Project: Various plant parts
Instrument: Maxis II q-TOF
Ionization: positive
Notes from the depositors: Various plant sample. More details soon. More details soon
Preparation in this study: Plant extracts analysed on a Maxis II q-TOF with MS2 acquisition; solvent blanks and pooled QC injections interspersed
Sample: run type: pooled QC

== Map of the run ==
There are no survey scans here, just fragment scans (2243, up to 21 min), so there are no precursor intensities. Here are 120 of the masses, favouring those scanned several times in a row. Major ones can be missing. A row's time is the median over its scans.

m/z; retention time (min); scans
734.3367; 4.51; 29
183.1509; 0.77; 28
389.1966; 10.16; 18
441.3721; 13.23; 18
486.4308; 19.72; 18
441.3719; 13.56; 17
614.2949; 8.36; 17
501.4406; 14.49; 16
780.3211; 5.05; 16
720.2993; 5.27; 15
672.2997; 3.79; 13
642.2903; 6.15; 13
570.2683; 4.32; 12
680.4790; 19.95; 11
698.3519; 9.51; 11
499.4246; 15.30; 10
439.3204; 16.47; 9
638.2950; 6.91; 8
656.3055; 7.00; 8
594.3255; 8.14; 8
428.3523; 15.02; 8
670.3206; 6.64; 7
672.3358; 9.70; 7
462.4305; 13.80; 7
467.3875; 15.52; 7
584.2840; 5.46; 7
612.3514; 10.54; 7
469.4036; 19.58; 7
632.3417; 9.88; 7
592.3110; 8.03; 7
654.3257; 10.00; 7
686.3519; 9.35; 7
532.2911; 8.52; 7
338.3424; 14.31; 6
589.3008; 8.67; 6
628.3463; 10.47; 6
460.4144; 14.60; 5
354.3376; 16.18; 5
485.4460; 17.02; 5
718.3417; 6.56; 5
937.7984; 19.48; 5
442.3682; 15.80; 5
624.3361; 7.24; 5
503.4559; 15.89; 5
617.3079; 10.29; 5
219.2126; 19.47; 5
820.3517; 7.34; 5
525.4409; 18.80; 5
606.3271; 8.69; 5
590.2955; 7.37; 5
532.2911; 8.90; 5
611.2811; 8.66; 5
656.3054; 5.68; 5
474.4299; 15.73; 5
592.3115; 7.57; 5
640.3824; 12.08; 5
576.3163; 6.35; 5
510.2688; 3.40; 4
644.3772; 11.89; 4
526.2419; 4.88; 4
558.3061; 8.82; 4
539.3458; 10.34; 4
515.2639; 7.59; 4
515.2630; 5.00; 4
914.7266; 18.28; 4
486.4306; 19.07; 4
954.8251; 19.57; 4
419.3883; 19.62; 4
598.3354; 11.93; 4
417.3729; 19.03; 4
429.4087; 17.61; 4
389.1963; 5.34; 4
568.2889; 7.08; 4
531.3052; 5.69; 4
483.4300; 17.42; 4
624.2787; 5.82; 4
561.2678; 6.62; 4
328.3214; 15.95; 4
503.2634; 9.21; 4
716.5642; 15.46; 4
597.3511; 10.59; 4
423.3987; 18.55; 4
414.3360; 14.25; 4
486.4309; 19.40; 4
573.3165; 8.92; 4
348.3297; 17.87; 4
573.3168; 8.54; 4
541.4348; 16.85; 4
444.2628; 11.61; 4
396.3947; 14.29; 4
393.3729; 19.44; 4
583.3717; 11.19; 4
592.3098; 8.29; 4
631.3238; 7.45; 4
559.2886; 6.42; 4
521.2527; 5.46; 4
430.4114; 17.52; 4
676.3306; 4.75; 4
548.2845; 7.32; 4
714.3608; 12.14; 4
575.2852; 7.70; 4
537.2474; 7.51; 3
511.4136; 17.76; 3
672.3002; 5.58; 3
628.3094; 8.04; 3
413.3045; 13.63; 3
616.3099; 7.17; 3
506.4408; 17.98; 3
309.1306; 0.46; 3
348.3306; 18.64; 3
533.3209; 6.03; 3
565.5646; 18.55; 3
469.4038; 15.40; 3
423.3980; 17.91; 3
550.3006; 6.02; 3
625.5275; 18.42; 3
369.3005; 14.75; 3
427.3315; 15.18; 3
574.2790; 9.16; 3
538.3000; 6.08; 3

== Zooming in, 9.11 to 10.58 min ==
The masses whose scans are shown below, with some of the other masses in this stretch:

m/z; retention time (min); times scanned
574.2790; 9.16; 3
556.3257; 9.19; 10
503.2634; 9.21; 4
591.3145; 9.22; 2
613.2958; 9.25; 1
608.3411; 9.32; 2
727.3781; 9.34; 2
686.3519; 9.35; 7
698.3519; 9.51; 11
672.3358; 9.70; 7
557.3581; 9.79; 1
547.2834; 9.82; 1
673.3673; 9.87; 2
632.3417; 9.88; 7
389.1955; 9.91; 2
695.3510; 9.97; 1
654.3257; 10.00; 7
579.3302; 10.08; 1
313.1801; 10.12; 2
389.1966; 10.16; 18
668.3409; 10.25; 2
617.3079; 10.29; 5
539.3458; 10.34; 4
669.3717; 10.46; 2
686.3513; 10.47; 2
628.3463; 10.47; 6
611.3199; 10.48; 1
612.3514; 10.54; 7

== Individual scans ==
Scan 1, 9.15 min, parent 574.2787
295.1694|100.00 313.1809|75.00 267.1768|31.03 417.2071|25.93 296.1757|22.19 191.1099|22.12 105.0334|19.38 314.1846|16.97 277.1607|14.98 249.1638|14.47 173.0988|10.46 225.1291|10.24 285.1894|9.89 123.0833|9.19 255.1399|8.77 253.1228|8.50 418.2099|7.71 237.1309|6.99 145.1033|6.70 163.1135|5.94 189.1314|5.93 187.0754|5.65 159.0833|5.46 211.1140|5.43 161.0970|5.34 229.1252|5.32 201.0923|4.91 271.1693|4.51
Likely formula C34H36O7 ([M+NH4]+, ion C34H40NO7+). Confidence 0.96.
Peak assignments: m/z 105.0334 C7H5O+ | m/z 161.0970 C11H13O+ | m/z 187.0754 C12H11O2+ | m/z 201.0923 C13H13O2+ | m/z 225.1291 C16H17O+ | m/z 237.1309 C10H21O6+ | m/z 249.1638 C19H21+ | m/z 253.1228 C17H17O2+ | m/z 255.1399 C17H19O2+ | m/z 271.1693 C18H23O2+ | m/z 295.1694 C20H23O2+ | m/z 313.1809 C20H25O3+ | m/z 417.2071 C27H29O4+
Ranked candidates for C34H36O7 [M+NH4]+: 0.11 Ingenol 3,20-dibenzoate, CC1=CC23C(=O)C(C=C(COC(=O)c4ccccc4)C(O)C2(O)C1OC(=O)c1ccccc1)C1C(CC3C)C1(C)C | 0.89 none of these

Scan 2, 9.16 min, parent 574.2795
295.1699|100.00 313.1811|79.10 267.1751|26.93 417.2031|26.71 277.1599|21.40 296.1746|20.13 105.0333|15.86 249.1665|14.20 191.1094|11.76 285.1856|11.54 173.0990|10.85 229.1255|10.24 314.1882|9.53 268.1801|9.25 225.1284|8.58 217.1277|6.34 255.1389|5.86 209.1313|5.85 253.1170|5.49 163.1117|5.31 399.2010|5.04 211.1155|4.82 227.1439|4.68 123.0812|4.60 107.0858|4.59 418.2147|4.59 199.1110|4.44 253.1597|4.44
[M+NH4]+ of C34H36O7; a weak lead is Ingenol 3,20-dibenzoate, CC1=CC23C(=O)C(C=C(COC(=O)c4ccccc4)C(O)C2(O)C1OC(=O)c1ccccc1)C1C(CC3C)C1(C)C or something close to it. Confidence 0.50.
Peak assignments: m/z 105.0333 C7H5O+ | m/z 107.0858 C8H11+ | m/z 123.0812 C8H11O+ | m/z 163.1117 C11H15O+ | m/z 199.1110 C14H15O+ | m/z 209.1313 C16H17+ | m/z 211.1155 C8H19O6+ | m/z 225.1284 C16H17O+ | m/z 227.1439 C16H19O+ | m/z 249.1665 C12H25O5+ | m/z 253.1597 C18H21O+ | m/z 255.1389 C17H19O2+ | m/z 267.1751 C19H23O+ | m/z 277.1599 C20H21O+ | m/z 285.1856 C19H25O2+ | m/z 295.1699 C20H23O2+ | m/z 313.1811 C20H25O3+ | m/z 314.1882 C23H24N+ | m/z 417.2031 C27H29O4+
Ranked candidates for C34H36O7 [M+NH4]+: 0.11 Ingenol 3,20-dibenzoate, CC1=CC23C(=O)C(C=C(COC(=O)c4ccccc4)C(O)C2(O)C1OC(=O)c1ccccc1)C1C(CC3C)C1(C)C | 0.89 none of these

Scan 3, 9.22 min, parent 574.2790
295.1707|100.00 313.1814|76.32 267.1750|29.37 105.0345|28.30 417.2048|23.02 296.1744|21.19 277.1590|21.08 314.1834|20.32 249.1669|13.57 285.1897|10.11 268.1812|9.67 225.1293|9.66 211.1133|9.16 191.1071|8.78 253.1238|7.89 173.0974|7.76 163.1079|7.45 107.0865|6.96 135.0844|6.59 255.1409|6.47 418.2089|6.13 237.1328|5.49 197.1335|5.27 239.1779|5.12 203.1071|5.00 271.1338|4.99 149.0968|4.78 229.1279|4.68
[M+NH4]+ of C34H36O7; a weak lead is Ingenol 3,20-dibenzoate, CC1=CC23C(=O)C(C=C(COC(=O)c4ccccc4)C(O)C2(O)C1OC(=O)c1ccccc1)C1C(CC3C)C1(C)C or something close to it. Confidence 0.50.
Peak assignments: m/z 105.0345 C7H5O+ | m/z 107.0865 C8H11+ | m/z 149.0968 C10H13O+ | m/z 173.0974 C12H13O+ | m/z 191.1071 C12H15O2+ | m/z 197.1335 C15H17+ | m/z 203.1071 C13H15O2+ | m/z 211.1133 C15H15O+ | m/z 225.1293 C16H17O+ | m/z 237.1328 C10H21O6+ | m/z 239.1779 C18H23+ | m/z 249.1669 C12H25O5+ | m/z 253.1238 C17H17O2+ | m/z 255.1409 C10H23O7+ | m/z 267.1750 C19H23O+ | m/z 271.1338 C17H19O3+ | m/z 277.1590 C20H21O+ | m/z 295.1707 C20H23O2+ | m/z 313.1814 C20H25O3+ | m/z 417.2048 C27H29O4+
Ranked candidates for C34H36O7 [M+NH4]+: 0.11 Ingenol 3,20-dibenzoate, CC1=CC23C(=O)C(C=C(COC(=O)c4ccccc4)C(O)C2(O)C1OC(=O)c1ccccc1)C1C(CC3C)C1(C)C | 0.89 none of these

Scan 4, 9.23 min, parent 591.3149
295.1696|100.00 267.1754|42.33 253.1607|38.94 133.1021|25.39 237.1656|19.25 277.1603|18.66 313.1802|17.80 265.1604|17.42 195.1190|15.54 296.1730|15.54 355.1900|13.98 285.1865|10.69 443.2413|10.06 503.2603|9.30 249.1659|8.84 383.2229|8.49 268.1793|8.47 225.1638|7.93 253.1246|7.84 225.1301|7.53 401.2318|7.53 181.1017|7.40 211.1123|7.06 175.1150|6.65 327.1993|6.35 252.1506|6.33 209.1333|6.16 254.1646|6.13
Likely formula C32H46O10 ([M+H]+, ion C32H47O10+). Confidence 0.88.
Peak assignments: m/z 133.1021 C10H13+ | m/z 181.1017 C14H13+ | m/z 209.1333 C16H17+ | m/z 211.1123 C15H15O+ | m/z 225.1638 C17H21+ | m/z 237.1656 C18H21+ | m/z 249.1659 C19H21+ | m/z 253.1246 C17H17O2+ | m/z 253.1607 C18H21O+ | m/z 265.1604 C19H21O+ | m/z 267.1754 C19H23O+ | m/z 277.1603 C20H21O+ | m/z 285.1865 C19H25O2+ | m/z 295.1696 C20H23O2+ | m/z 313.1802 C20H25O3+ | m/z 327.1993 C14H31O8+ | m/z 355.1900 C22H27O4+ | m/z 401.2318 C24H33O5+ | m/z 443.2413 C26H35O6+ | m/z 503.2603 C28H39O8+

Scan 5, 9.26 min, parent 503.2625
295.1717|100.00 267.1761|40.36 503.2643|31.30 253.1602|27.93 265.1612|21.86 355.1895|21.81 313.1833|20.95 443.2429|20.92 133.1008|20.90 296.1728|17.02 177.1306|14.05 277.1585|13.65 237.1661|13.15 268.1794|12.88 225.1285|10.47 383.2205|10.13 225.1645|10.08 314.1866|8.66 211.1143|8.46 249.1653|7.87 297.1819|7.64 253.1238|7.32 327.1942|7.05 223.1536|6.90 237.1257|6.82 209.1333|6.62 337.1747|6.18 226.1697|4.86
Composition C28H39O8+; not identified further. Confidence 0.97. Likely class: Prenol lipids.
Peak assignments: m/z 133.1008 C10H13+ | m/z 209.1333 C16H17+ | m/z 223.1536 C10H23O5+ | m/z 225.1285 C16H17O+ | m/z 225.1645 C17H21+ | m/z 237.1257 C17H17O+ | m/z 237.1661 C18H21+ | m/z 249.1653 C19H21+ | m/z 253.1238 C17H17O2+ | m/z 253.1602 C18H21O+ | m/z 267.1761 C19H23O+ | m/z 277.1585 C20H21O+ | m/z 297.1819 C20H25O2+ | m/z 313.1833 C13H29O8+ | m/z 327.1942 C21H27O3+ | m/z 355.1895 C22H27O4+ | m/z 383.2205 C24H31O4+ | m/z 443.2429 C26H35O6+ | m/z 503.2643 precursor

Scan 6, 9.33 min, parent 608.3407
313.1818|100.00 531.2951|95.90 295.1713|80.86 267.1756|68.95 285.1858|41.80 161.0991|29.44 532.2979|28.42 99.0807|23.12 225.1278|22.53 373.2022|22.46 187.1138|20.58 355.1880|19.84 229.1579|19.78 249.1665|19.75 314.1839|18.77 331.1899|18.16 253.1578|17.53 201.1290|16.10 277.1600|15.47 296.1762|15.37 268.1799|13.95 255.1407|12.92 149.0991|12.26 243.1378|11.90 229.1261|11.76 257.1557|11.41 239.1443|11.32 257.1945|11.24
Composition C32H50NO10+; not identified further. Confidence 1.00.
Peak assignments: m/z 99.0807 C6H11O+ | m/z 201.1290 C14H17O+ | m/z 225.1278 C16H17O+ | m/z 229.1579 C16H21O+ | m/z 239.1443 C17H19O+ | m/z 243.1378 C16H19O2+ | m/z 249.1665 C12H25O5+ | m/z 253.1578 C18H21O+ | m/z 255.1407 C10H23O7+ | m/z 257.1557 C17H21O2+ | m/z 267.1756 C19H23O+ | m/z 277.1600 C20H21O+ | m/z 285.1858 C19H25O2+ | m/z 331.1899 C20H27O4+ | m/z 355.1880 C22H27O4+ | m/z 531.2951 C30H43O8+

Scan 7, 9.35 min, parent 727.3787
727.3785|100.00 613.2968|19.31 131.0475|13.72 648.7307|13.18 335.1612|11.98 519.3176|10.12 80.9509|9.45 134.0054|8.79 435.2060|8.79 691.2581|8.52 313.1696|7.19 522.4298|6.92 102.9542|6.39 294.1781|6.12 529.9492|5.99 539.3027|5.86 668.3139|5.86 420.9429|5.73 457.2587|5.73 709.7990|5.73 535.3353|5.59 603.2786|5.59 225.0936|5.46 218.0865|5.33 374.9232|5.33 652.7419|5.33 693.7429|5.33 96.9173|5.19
Composition C39H55N2O11+; not identified further. Another ion of the same compound would help confirm this. Confidence 0.94.
Peak assignments: m/z 131.0475 C9H7O+ | m/z 313.1696 C22H21N2+ | m/z 539.3027 C32H43O7+ | m/z 603.2786 C32H43O11+ | m/z 727.3785 precursor

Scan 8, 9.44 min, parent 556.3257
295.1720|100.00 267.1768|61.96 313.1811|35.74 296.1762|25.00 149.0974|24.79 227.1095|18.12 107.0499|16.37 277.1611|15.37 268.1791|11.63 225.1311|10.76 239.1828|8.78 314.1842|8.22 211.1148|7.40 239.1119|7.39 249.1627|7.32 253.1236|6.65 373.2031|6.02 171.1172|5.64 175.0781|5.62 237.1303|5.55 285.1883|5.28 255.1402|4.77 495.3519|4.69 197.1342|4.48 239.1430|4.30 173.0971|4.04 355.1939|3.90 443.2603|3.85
Tentative composition C32H46NO7+. Another ion of the same compound would help confirm this. Confidence 0.60.
Peak assignments: m/z 107.0499 C7H7O+ | m/z 149.0974 C10H13O+ | m/z 171.1172 C13H15+ | m/z 173.0971 C12H13O+ | m/z 197.1342 C15H17+ | m/z 211.1148 C8H19O6+ | m/z 225.1311 C9H21O6+ | m/z 227.1095 C8H19O7+ | m/z 237.1303 C10H21O6+ | m/z 239.1119 C9H19O7+ | m/z 239.1430 C17H19O+ | m/z 249.1627 C19H21+ | m/z 253.1236 C17H17O2+ | m/z 255.1402 C17H19O2+ | m/z 313.1811 C20H25O3+ | m/z 373.2031 C22H29O5+

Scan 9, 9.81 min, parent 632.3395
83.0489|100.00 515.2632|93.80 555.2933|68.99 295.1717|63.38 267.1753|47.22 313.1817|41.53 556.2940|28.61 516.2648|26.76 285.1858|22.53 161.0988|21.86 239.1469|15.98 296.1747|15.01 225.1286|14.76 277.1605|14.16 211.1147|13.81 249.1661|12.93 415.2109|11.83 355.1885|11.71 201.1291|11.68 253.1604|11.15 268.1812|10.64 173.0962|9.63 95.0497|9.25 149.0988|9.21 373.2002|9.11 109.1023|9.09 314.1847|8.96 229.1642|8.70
Composition C34H50NO10+; not identified further. Confidence 1.00. Likely class: Prenol lipids.
Peak assignments: m/z 83.0489 C5H7O+ | m/z 95.0497 C6H7O+ | m/z 109.1023 C8H13+ | m/z 173.0962 C12H13O+ | m/z 201.1291 C14H17O+ | m/z 211.1147 C8H19O6+ | m/z 225.1286 C16H17O+ | m/z 239.1469 C10H23O6+ | m/z 249.1661 C19H21+ | m/z 253.1604 C18H21O+ | m/z 267.1753 C19H23O+ | m/z 277.1605 C20H21O+ | m/z 285.1858 C19H25O2+ | m/z 355.1885 C22H27O4+ | m/z 373.2002 C22H29O5+ | m/z 415.2109 C24H31O6+ | m/z 515.2632 C29H39O8+ | m/z 555.2933 C32H43O8+

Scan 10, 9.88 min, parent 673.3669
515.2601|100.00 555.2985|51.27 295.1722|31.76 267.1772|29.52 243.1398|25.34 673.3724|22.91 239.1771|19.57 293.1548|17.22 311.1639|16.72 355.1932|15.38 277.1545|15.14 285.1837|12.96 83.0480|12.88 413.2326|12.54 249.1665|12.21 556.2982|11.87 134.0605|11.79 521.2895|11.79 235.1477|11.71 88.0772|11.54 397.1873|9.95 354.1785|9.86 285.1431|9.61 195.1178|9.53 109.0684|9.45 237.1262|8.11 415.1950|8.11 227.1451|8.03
Composition C36H53N2O10+; not identified further. Another ion of the same compound would help confirm this. Confidence 0.92.
Peak assignments: m/z 83.0480 C5H7O+ | m/z 88.0772 C4H10NO+ | m/z 134.0605 C8H8NO+ | m/z 195.1178 C15H15+ | m/z 227.1451 C16H19O+ | m/z 235.1477 C18H19+ | m/z 237.1262 C17H17O+ | m/z 243.1398 C16H19O2+ | m/z 249.1665 C12H25O5+ | m/z 267.1772 C12H27O6+ | m/z 277.1545 C15H21N2O3+ | m/z 285.1431 C13H21N2O5+ | m/z 293.1548 C20H21O2+ | m/z 295.1722 C13H27O7+ | m/z 311.1639 C20H23O3+ | m/z 397.1873 C20H29O8+ | m/z 415.1950 C20H31O9+ | m/z 555.2985 C32H43O8+ | m/z 673.3724 precursor

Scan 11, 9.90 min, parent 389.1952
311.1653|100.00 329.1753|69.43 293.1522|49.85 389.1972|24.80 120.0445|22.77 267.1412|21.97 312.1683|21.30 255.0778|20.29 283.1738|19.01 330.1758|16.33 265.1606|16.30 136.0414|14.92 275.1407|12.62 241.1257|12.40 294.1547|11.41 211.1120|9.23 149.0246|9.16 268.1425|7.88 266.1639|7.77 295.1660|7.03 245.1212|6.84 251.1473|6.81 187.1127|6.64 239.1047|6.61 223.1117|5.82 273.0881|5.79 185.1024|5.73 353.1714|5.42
Likely formula C22H28O6 ([M+H]+, ion C22H29O6+). Confidence 0.90. Likely class: Prenol lipids.
Peak assignments: m/z 149.0246 C8H5O3+ | m/z 187.1127 C13H15O+ | m/z 211.1120 C15H15O+ | m/z 223.1117 C16H15O+ | m/z 239.1047 C16H15O2+ | m/z 251.1473 C11H23O6+ | m/z 265.1606 C19H21O+ | m/z 273.0881 C19H13O2+ | m/z 275.1407 C20H19O+ | m/z 293.1522 C20H21O2+ | m/z 295.1660 C20H23O2+ | m/z 311.1653 C20H23O3+ | m/z 329.1753 C20H25O4+ | m/z 353.1714 C22H25O4+ | m/z 389.1972 precursor

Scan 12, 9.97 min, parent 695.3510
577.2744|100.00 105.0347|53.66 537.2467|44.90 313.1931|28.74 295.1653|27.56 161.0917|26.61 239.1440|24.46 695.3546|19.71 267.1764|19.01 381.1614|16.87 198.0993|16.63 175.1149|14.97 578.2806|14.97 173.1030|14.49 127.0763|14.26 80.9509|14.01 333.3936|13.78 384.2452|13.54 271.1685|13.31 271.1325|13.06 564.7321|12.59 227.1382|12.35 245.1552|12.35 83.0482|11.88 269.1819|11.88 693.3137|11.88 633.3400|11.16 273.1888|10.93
Composition C38H51N2O10+; not identified further. Another ion of the same compound would help confirm this. Confidence 0.93.
Peak assignments: m/z 83.0482 C5H7O+ | m/z 105.0347 C7H5O+ | m/z 127.0763 C7H11O2+ | m/z 161.0917 C6H13N2O3+ | m/z 227.1382 C11H19N2O3+ | m/z 239.1440 C17H19O+ | m/z 245.1552 C16H21O2+ | m/z 267.1764 C19H23O+ | m/z 271.1325 C17H19O3+ | m/z 271.1685 C18H23O2+ | m/z 695.3546 precursor

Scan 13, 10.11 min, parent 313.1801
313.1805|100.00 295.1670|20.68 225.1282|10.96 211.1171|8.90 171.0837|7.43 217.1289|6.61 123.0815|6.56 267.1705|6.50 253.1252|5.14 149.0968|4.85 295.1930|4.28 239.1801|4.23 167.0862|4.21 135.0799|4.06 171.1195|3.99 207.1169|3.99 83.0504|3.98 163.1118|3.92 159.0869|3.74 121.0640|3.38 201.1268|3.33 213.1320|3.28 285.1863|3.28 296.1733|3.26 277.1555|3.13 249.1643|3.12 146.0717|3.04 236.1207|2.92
Composition C20H25O3+; not identified further. Confidence 0.96.
Peak assignments: m/z 83.0504 C5H7O+ | m/z 121.0640 C8H9O+ | m/z 123.0815 C8H11O+ | m/z 135.0799 C9H11O+ | m/z 149.0968 C10H13O+ | m/z 163.1118 C11H15O+ | m/z 167.0862 C13H11+ | m/z 201.1268 C14H17O+ | m/z 207.1169 C16H15+ | m/z 225.1282 C16H17O+ | m/z 239.1801 C18H23+ | m/z 249.1643 C19H21+ | m/z 277.1555 C20H21O+ | m/z 285.1863 C19H25O2+ | m/z 295.1670 C20H23O2+ | m/z 313.1805 precursor

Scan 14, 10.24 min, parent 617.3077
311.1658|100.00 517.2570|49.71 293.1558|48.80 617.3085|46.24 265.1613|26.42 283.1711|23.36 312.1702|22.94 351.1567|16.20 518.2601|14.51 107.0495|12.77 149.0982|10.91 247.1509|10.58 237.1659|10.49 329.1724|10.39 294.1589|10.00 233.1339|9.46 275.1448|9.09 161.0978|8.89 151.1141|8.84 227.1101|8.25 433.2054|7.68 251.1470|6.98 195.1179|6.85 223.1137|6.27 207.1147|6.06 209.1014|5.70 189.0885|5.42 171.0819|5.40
Likely formula C35H46O8 ([M+Na]+, ion C35H46NaO8+). Another ion of the same compound would help confirm this. Confidence 0.90.
Peak assignments: m/z 107.0495 C7H7O+ | m/z 171.0819 C12H11O+ | m/z 195.1179 C15H15+ | m/z 209.1014 C8H17O6+ | m/z 223.1137 C16H15O+ | m/z 227.1101 C8H19O7+ | m/z 233.1339 C18H17+ | m/z 237.1659 C18H21+ | m/z 247.1509 C12H23O5+ | m/z 251.1470 C11H23O6+ | m/z 283.1711 C19H23O2+ | m/z 617.3085 precursor

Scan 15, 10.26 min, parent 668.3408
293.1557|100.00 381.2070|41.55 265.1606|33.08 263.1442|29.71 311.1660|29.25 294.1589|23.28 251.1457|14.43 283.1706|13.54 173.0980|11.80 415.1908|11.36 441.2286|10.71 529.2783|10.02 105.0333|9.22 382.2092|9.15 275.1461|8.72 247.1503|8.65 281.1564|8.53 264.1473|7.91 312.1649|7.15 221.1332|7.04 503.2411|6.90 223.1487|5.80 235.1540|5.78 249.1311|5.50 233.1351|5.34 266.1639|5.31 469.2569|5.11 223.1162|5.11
Composition C37H50NO10+; not identified further. Confidence 0.93. Likely class: Prenol lipids.
Peak assignments: m/z 105.0333 C7H5O+ | m/z 221.1332 C17H17+ | m/z 223.1162 C9H19O6+ | m/z 223.1487 C17H19+ | m/z 233.1351 C11H21O5+ | m/z 235.1540 C11H23O5+ | m/z 247.1503 C19H19+ | m/z 249.1311 C11H21O6+ | m/z 251.1457 C11H23O6+ | m/z 263.1442 C19H19O+ | m/z 265.1606 C19H21O+ | m/z 275.1461 C13H23O6+ | m/z 281.1564 C12H25O7+ | m/z 283.1706 C19H23O2+ | m/z 312.1649 C12H26NO8+ | m/z 441.2286 C26H33O6+ | m/z 469.2569 C28H37O6+ | m/z 503.2411 C31H35O6+ | m/z 529.2783 C30H41O8+

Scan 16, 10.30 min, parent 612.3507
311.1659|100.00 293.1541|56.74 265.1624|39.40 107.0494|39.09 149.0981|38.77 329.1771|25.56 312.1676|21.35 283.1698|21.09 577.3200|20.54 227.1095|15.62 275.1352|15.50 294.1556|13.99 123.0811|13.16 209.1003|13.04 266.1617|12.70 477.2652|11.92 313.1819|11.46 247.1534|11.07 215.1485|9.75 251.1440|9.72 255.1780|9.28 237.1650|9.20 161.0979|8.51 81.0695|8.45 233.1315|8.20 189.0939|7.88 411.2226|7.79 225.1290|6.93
Composition C35H50NO8+; not identified further. Confidence 0.99.
Peak assignments: m/z 81.0695 C6H9+ | m/z 107.0494 C7H7O+ | m/z 123.0811 C8H11O+ | m/z 209.1003 C8H17O6+ | m/z 225.1290 C16H17O+ | m/z 227.1095 C8H19O7+ | m/z 233.1315 C18H17+ | m/z 237.1650 C18H21+ | m/z 247.1534 C12H23O5+ | m/z 251.1440 C18H19O+ | m/z 265.1624 C12H25O6+ | m/z 266.1617 C11H24NO6+ | m/z 283.1698 C19H23O2+ | m/z 293.1541 C20H21O2+ | m/z 477.2652 C30H37O5+ | m/z 577.3200 C35H45O7+

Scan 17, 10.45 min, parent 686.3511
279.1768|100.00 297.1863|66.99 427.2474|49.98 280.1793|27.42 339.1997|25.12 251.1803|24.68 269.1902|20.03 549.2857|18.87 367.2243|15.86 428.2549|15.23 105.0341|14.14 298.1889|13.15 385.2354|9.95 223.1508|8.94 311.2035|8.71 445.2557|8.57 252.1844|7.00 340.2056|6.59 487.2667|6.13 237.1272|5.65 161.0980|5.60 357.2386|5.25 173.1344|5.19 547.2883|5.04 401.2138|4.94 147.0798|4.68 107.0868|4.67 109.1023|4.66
Likely formula C37H48O11 ([M+NH4]+, ion C37H52NO11+). Confidence 0.99.
Peak assignments: m/z 105.0341 C7H5O+ | m/z 107.0868 C8H11+ | m/z 109.1023 C8H13+ | m/z 147.0798 C10H11O+ | m/z 237.1272 C17H17O+ | m/z 251.1803 C19H23+ | m/z 269.1902 C19H25O+ | m/z 297.1863 C20H25O2+ | m/z 339.1997 C15H31O8+ | m/z 357.2386 C23H33O3+ | m/z 367.2243 C24H31O3+ | m/z 385.2354 C24H33O4+ | m/z 427.2474 C26H35O5+ | m/z 445.2557 C26H37O6+ | m/z 487.2667 C28H39O7+ | m/z 547.2883 C30H43O9+ | m/z 549.2857 C33H41O7+

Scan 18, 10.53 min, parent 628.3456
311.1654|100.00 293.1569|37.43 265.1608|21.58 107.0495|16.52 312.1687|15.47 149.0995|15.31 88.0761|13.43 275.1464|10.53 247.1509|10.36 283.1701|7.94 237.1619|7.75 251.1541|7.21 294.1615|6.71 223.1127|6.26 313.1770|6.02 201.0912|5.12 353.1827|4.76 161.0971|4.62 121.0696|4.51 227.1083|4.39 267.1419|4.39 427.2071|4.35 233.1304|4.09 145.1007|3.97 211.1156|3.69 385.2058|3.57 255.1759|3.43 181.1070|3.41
Likely formula C35H46O9 ([M+NH4]+, ion C35H50NO9+). Confidence 0.97.
Peak assignments: m/z 107.0495 C7H7O+ | m/z 161.0971 C11H13O+ | m/z 201.0912 C13H13O2+ | m/z 223.1127 C16H15O+ | m/z 227.1083 C15H15O2+ | m/z 233.1304 C18H17+ | m/z 237.1619 C18H21+ | m/z 247.1509 C12H23O5+ | m/z 265.1608 C19H21O+ | m/z 267.1419 C11H23O7+ | m/z 275.1464 C13H23O6+ | m/z 283.1701 C19H23O2+ | m/z 293.1569 C13H25O7+ | m/z 311.1654 C20H23O3+ | m/z 313.1770 C20H25O3+ | m/z 427.2071 C25H31O6+

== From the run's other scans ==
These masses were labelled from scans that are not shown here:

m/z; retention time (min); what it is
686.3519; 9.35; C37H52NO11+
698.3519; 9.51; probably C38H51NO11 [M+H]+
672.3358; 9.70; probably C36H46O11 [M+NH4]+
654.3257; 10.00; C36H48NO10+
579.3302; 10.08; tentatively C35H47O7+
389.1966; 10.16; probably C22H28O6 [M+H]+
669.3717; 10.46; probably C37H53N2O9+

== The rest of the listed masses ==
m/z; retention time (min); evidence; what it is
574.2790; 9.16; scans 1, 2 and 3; tentatively Ingenol 3,20-dibenzoate or an isomer, C34H36O7 [M+NH4]+
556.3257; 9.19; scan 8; tentatively C32H46NO7+
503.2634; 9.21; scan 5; C28H39O8+
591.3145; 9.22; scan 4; probably C32H46O10 [M+H]+
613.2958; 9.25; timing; probably [M+Na]+ of the molecule that gives 591.3145 (C32H46O10)
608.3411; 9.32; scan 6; C32H50NO10+
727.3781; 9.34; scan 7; probably C39H55N2O11+
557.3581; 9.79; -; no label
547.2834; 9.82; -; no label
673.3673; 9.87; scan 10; probably C36H53N2O10+
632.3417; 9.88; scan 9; C34H50NO10+
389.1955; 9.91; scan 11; probably C22H28O6 [M+H]+
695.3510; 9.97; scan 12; probably C38H51N2O10+
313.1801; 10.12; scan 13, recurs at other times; C20H25O3+ (perhaps background, or a peak's tail)
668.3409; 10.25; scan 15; C37H50NO10+
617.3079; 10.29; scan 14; probably C35H46O8 [M+Na]+
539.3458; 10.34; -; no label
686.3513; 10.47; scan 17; probably C37H48O11 [M+NH4]+
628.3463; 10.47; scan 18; probably C35H46O9 [M+NH4]+
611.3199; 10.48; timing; probably [M+H]+ of the molecule that gives 628.3463 (C35H46O9)
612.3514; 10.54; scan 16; C35H50NO8+

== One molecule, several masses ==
- At 9.22 min, 2 masses probably come from one molecule, C32H46O10: 591.3145 [M+H]+ and 613.2958 [M+Na]+.
- At 10.47 min, 2 masses probably come from one molecule, C35H46O9: 628.3463 [M+NH4]+ and 611.3199 [M+H]+.